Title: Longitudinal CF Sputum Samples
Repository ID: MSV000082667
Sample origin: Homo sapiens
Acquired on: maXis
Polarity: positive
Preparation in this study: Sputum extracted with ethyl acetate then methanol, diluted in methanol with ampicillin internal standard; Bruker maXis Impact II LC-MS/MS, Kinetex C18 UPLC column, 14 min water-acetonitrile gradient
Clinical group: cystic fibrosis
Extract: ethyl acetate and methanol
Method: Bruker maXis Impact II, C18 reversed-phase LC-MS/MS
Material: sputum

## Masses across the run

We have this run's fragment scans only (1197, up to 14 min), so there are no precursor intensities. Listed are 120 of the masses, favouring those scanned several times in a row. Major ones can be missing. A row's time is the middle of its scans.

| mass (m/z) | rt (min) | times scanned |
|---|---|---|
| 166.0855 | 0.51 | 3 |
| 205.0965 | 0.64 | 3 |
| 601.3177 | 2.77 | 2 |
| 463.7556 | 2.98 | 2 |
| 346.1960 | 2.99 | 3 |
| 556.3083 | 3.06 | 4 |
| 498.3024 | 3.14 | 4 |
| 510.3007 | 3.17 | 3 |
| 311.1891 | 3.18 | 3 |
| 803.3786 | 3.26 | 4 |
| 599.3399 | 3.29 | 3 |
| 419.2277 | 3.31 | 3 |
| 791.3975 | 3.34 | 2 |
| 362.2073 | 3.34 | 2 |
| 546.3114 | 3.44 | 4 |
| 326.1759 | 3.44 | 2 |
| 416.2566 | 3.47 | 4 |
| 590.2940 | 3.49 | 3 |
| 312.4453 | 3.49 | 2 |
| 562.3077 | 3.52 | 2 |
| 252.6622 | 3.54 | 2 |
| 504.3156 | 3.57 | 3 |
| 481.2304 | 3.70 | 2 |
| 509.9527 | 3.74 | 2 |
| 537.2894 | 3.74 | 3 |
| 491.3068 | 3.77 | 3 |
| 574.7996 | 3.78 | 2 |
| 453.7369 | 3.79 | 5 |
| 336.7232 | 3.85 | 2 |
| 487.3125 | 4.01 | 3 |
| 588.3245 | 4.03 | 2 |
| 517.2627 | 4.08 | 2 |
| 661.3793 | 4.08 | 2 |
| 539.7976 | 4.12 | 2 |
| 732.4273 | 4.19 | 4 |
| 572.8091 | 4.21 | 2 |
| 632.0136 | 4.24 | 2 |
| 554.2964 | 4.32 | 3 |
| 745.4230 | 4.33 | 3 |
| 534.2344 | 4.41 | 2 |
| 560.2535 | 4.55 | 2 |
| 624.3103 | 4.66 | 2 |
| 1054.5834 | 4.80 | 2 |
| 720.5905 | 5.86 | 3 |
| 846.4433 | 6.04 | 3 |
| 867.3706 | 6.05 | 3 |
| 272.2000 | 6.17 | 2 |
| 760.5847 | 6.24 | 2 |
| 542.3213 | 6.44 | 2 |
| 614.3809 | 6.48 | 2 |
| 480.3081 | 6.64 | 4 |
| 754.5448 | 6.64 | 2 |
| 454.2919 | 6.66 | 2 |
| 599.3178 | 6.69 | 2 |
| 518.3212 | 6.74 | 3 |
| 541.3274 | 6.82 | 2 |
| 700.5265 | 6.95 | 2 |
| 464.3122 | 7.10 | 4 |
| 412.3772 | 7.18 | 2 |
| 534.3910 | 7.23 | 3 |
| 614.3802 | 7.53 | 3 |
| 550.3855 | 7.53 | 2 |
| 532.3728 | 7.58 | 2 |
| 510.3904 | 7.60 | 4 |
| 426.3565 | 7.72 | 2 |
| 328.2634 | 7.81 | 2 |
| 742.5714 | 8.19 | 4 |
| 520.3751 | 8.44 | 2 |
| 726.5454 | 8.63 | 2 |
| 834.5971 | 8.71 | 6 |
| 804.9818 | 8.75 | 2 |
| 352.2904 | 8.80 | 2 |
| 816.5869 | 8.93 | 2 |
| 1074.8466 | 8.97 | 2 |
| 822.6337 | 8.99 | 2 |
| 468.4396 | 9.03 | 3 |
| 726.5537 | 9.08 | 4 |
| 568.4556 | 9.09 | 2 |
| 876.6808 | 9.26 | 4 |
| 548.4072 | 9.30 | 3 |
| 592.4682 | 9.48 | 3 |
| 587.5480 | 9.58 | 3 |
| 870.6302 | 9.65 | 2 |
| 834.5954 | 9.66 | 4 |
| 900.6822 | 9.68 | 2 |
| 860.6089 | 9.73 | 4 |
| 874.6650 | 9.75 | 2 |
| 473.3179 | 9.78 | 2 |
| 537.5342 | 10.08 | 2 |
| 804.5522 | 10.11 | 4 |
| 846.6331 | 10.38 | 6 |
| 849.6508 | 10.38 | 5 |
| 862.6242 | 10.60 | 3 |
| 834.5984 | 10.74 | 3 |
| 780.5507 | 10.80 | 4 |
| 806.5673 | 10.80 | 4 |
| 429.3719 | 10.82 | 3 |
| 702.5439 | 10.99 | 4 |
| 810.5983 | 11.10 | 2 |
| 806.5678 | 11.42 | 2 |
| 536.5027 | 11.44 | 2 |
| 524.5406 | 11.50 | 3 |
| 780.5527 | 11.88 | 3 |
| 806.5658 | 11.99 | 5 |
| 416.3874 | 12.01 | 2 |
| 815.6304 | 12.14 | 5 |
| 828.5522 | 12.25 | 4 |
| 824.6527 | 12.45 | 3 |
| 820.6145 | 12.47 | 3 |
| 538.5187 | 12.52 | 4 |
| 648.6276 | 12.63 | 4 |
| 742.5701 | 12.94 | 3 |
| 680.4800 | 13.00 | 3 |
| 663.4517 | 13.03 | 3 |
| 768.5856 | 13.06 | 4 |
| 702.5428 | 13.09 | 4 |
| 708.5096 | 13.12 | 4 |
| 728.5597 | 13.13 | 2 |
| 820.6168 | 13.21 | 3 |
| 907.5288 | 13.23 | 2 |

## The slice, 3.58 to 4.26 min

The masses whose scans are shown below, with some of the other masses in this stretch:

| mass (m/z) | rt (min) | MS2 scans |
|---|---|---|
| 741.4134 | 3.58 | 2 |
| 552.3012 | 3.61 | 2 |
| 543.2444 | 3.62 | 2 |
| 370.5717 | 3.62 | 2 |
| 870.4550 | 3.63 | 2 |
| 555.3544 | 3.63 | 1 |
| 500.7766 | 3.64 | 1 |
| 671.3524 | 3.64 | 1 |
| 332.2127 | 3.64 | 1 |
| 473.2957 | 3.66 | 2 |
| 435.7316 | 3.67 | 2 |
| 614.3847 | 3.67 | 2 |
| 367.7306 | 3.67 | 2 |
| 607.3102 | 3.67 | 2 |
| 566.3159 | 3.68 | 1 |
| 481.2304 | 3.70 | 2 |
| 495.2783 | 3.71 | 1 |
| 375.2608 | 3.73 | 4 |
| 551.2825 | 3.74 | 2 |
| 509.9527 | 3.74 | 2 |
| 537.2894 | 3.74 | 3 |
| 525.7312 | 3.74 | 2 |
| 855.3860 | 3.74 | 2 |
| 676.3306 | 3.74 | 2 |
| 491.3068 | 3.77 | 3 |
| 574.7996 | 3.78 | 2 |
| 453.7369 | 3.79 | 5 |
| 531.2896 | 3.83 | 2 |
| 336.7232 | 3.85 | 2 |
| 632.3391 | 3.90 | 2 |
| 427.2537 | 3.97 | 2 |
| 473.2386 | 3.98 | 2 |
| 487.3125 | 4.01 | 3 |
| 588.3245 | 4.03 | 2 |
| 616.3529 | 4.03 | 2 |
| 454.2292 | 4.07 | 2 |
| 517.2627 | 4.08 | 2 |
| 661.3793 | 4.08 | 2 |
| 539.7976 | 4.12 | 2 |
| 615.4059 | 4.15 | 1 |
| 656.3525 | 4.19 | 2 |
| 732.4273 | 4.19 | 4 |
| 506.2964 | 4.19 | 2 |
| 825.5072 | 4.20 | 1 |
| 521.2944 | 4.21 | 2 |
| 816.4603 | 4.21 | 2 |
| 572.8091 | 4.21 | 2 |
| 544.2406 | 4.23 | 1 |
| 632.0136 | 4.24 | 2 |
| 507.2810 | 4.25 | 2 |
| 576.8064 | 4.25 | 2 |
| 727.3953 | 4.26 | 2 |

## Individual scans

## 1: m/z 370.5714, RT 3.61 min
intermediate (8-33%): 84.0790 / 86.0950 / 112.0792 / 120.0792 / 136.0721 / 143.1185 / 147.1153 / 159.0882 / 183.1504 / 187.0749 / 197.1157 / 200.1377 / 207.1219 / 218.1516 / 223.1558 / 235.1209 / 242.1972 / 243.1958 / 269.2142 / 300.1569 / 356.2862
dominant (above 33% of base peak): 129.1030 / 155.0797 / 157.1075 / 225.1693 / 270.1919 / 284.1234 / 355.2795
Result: Small ions: 157.1075 C6H13N4O+. Formula: undetermined. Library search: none.

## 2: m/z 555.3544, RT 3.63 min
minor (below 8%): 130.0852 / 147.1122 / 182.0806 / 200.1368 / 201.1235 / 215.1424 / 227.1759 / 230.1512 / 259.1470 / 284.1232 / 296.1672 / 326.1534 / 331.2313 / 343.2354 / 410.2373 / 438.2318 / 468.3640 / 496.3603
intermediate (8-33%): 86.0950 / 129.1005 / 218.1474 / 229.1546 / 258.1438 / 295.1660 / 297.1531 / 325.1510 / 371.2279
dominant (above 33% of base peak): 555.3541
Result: Small ions: 147.1122 C6H15N2O2+. Formula: undetermined. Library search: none.

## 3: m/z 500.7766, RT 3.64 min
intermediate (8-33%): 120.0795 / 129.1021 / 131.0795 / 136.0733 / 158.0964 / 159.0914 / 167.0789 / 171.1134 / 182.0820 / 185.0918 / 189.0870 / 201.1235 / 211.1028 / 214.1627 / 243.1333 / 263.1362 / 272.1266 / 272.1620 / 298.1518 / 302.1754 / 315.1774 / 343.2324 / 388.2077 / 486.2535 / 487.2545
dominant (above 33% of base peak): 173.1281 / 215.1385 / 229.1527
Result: Small ions: 159.0914 C10H11N2+, 158.0964 C11H12N+, 129.1021 C6H13N2O+, 120.0795 C8H10N+. Formula: undetermined. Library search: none.

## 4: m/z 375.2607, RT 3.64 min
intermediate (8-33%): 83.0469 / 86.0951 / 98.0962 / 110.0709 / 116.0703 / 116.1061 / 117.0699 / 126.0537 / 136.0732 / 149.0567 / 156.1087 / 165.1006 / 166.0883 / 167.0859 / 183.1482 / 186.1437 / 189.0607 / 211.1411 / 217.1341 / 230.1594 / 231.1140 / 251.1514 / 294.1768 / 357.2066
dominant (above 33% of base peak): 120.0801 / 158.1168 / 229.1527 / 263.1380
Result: Small ions: 158.1168 C8H16NO2+, 120.0801 C8H10N+, 117.0699 C9H9+, 110.0709 C5H8N3+, 98.0962 C6H12N+. Formula: undetermined. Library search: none.

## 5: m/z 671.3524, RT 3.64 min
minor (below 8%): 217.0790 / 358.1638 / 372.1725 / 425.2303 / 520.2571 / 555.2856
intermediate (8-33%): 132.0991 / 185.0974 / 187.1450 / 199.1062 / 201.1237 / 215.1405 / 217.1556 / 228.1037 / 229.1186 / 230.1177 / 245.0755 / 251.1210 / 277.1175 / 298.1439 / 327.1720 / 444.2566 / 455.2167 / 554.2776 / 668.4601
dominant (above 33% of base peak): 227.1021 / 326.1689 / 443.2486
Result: Formula: undetermined. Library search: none.

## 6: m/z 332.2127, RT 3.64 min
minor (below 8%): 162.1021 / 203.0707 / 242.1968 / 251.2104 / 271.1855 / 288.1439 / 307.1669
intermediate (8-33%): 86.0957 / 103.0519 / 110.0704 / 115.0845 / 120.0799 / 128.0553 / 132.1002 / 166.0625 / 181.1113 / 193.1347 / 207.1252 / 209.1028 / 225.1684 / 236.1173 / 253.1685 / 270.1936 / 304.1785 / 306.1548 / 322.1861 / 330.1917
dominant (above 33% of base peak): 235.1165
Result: Small ions: 120.0799 C8H10N+, 110.0704 C5H8N3+, 86.0957 C5H12N+. Formula: undetermined. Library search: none.

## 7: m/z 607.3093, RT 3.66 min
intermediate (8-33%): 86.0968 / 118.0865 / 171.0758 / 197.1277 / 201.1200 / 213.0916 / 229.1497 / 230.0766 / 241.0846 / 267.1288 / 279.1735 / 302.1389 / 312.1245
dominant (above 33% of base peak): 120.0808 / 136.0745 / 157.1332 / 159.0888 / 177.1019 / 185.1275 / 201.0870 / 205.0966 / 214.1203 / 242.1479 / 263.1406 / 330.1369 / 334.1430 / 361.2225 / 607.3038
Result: Fragments: 242.1479 C11H20N3O3+, 205.0966 C11H13N2O2+, 185.1275 C9H17N2O2+, 177.1019 C10H13N2O+, 157.1332 C8H17N2O+, 120.0808 C8H10N+. Likely formula C28H42N6O9 ([M+H]+, ion C28H43N6O9+).

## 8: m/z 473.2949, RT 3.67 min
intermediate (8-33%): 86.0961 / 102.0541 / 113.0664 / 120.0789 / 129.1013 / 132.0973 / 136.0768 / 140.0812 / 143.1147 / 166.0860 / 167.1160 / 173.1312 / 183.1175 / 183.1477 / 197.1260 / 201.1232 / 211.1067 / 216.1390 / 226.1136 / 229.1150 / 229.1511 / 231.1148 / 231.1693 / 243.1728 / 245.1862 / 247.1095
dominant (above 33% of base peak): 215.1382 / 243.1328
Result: Best ion formula, uncertain: C22H41N4O7+. A better scan would help confirm this.

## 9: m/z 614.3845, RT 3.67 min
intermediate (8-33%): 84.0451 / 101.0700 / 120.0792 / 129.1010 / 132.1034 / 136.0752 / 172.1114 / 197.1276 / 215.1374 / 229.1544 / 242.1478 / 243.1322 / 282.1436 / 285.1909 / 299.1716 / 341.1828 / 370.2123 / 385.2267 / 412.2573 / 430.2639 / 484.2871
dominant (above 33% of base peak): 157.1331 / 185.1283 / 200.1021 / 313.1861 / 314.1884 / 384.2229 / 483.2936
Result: Assigned product ions: 384.2229 C17H30N5O5+, 313.1861 C14H25N4O4+. [M+H]+ of C28H51N7O8; a weak lead is CCC(C)C(NC(=O)C(NC(=O)C(C)NC(=O)C(C)N)C(C)C)C(=O)NC(CCC(N)=O)C(=O)NC(CC(C)C)C(=O)O or something close to it.

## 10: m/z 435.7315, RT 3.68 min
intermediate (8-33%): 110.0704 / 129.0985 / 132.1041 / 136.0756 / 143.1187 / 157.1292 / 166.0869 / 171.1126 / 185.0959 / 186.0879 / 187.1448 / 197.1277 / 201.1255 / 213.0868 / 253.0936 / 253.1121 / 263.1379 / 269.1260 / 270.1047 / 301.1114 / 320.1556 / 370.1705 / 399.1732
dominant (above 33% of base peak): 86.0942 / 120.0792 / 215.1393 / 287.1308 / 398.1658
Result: Small ions: 136.0756 C8H10NO+, 110.0704 C5H8N3+. Formula: undetermined. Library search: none.

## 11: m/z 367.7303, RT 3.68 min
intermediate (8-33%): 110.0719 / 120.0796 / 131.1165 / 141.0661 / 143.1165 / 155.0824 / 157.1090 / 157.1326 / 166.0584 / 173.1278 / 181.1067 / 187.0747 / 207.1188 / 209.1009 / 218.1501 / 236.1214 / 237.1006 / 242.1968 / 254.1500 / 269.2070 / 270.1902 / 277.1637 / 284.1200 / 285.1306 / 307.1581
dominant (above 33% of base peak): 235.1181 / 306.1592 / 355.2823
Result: Small ions: 120.0796 C8H10N+. Formula: undetermined. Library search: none.

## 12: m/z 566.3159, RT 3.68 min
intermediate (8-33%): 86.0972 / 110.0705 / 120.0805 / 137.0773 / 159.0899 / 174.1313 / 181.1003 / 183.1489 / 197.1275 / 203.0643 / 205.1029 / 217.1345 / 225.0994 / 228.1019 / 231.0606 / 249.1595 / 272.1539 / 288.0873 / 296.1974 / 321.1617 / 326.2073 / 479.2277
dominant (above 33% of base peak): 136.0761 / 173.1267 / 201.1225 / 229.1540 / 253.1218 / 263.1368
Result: Small ions: 120.0805 C8H10N+, 110.0705 C5H8N3+. Formula: undetermined. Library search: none.

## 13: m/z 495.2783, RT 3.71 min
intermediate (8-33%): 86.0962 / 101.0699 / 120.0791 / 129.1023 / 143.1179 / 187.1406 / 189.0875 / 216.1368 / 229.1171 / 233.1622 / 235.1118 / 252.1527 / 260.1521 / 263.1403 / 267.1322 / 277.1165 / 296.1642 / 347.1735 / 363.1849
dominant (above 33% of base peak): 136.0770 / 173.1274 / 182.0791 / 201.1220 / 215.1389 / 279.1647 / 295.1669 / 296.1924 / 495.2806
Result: Likely formula C22H40N4O7 ([M+Na]+, ion C22H40N4NaO7+). Another ion of the same compound would help confirm this.

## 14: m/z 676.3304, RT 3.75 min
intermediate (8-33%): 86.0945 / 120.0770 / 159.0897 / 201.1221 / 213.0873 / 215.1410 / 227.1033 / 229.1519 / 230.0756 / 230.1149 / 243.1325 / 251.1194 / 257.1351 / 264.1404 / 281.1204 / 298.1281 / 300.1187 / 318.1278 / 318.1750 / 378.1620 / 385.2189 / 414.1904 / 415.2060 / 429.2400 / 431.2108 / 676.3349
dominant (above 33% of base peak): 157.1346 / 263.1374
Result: Likely formula C31H45N7O10 ([M+H]+, ion C31H46N7O10+). Likely class: Peptidomimetics. A better scan would help confirm this.

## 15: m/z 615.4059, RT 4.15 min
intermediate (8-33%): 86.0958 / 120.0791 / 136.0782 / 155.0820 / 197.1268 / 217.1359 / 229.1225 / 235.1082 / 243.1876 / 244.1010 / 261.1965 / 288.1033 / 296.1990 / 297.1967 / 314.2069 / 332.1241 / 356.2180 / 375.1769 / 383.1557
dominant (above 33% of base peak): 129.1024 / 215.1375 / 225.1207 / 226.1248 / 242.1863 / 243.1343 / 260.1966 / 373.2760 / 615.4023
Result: Fragment formulas: 260.1966 C12H26N3O3+, 243.1343 C12H15N6+, 129.1024 C6H13N2O+. Best ion formula, uncertain: C29H55N6O8+.
Ranked candidates for C29H54N6O8 [M+H]+: CCC(C)C(N)C(=O)NC(CCC(=O)O)C(=O)NC(C(=O)NC(CCCCN)C(=O)NC(C(=O)O)C(C)CC)C(C)CC (in silico) (9%) | CC(C)CC(N)C(=O)NC(CCC(=O)O)C(=O)NC(CC(C)C)C(=O)NC(CC(C)C)C(=O)NC(CCCCN)C(=O)O (4%) | none of these (87%)

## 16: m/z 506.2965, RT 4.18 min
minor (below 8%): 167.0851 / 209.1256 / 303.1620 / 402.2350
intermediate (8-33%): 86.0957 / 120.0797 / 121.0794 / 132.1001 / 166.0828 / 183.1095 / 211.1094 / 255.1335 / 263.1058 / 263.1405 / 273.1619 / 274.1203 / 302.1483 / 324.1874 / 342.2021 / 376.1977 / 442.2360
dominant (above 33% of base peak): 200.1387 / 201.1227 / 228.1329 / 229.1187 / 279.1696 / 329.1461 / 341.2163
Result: Likely formula C25H39N5O6 ([M+H]+, ion C25H40N5O6+).

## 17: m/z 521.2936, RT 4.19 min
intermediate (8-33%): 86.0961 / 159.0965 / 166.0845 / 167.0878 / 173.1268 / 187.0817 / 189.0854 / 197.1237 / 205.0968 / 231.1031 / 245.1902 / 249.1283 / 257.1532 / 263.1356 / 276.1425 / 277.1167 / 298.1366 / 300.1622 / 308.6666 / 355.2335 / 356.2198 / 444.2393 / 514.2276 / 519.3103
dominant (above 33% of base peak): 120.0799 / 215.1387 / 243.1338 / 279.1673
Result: Best ion formula, uncertain: C26H41N4O7+. A better scan would help confirm this.

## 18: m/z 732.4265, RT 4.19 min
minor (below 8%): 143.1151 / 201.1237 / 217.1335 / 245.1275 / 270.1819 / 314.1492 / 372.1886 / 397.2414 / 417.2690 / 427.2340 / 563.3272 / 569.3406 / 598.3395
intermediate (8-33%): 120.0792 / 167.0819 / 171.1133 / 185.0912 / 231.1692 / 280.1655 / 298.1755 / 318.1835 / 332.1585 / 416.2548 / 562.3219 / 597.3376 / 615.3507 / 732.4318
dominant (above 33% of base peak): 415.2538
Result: Assigned ions: 562.3219 C28H44N5O7+, 415.2538 C19H35N4O6+, 231.1692 C11H23N2O3+, 185.0912 C8H13N2O3+. Likely formula C36H57N7O9 ([M+H]+, ion C36H58N7O9+).

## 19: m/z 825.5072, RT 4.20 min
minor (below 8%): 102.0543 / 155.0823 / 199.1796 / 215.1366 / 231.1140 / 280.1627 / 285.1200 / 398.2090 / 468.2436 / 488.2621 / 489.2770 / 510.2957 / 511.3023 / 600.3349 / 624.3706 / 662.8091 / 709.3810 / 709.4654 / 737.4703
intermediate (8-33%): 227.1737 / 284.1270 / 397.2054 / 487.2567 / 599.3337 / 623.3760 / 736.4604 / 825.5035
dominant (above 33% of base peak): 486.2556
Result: Best ion formula, uncertain: C39H69N8O11+.

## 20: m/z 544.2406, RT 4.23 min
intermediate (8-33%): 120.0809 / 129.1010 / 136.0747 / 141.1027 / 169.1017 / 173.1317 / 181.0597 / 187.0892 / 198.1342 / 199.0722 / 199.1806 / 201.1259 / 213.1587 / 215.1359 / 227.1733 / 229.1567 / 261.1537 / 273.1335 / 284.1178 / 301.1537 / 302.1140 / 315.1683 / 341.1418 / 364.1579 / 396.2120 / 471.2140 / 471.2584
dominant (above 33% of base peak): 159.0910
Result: Best ion formula, uncertain: C26H34N5O8+. A better scan would help confirm this.

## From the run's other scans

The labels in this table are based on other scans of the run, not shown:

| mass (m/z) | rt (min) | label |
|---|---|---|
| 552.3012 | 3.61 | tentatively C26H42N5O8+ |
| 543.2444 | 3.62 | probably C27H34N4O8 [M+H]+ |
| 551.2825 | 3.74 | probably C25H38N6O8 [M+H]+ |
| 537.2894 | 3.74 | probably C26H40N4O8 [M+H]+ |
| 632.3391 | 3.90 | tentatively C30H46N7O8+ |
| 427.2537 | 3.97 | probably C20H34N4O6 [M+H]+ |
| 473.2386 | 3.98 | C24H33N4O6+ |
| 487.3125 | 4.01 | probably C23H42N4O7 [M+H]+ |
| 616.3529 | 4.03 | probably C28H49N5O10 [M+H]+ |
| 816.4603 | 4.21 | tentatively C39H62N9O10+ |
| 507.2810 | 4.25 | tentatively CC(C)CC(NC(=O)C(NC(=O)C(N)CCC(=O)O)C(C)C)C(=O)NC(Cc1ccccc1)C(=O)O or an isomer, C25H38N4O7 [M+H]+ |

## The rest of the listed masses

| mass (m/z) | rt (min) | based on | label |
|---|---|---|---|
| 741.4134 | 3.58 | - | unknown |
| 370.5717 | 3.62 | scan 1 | unknown |
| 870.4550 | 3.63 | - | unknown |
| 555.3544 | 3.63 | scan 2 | unknown |
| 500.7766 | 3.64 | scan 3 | unknown |
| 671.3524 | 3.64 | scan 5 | unknown |
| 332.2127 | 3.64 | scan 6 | unknown |
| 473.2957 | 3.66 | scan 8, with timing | probably [M+H]+ of the molecule that gives 495.2783 (C22H40N4O7) |
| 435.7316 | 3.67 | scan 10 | unknown |
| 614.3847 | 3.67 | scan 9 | tentatively CCC(C)C(NC(=O)C(NC(=O)C(C)NC(=O)C(C)N)C(C)C)C(=O)NC(CCC(N)=O)C(=O)NC(CC(C)C)C(=O)O or an isomer, C28H51N7O8 [M+H]+ |
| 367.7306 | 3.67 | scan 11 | unknown |
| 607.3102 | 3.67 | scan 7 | probably C28H42N6O9 [M+H]+ |
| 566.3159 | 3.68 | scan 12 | unknown |
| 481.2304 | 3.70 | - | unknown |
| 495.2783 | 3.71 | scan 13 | probably C22H40N4O7 [M+Na]+ |
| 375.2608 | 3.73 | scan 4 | unknown |
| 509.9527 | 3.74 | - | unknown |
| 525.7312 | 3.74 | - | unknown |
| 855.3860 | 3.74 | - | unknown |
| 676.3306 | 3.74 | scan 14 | probably C31H45N7O10 [M+H]+ |
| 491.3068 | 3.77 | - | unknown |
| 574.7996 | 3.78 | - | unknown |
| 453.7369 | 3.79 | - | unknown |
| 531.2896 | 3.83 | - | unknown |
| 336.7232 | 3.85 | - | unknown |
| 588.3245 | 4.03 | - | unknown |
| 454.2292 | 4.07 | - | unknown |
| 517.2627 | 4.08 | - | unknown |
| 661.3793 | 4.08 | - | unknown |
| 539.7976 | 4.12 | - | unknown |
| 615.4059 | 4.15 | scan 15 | tentatively C29H55N6O8+ |
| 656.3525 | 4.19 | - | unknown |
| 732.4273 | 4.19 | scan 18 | probably C36H57N7O9 [M+H]+ |
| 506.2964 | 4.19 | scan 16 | probably C25H39N5O6 [M+H]+ |
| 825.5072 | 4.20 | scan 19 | tentatively C39H69N8O11+ |
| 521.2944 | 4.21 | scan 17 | tentatively C26H41N4O7+ |
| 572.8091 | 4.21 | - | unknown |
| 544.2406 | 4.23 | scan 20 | tentatively C26H34N5O8+ |
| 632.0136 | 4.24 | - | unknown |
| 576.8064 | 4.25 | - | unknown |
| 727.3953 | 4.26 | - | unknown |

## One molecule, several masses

- At 3.71 min, 2 masses probably come from one molecule, C22H40N4O7: 495.2783 [M+Na]+ and 473.2957 [M+H]+.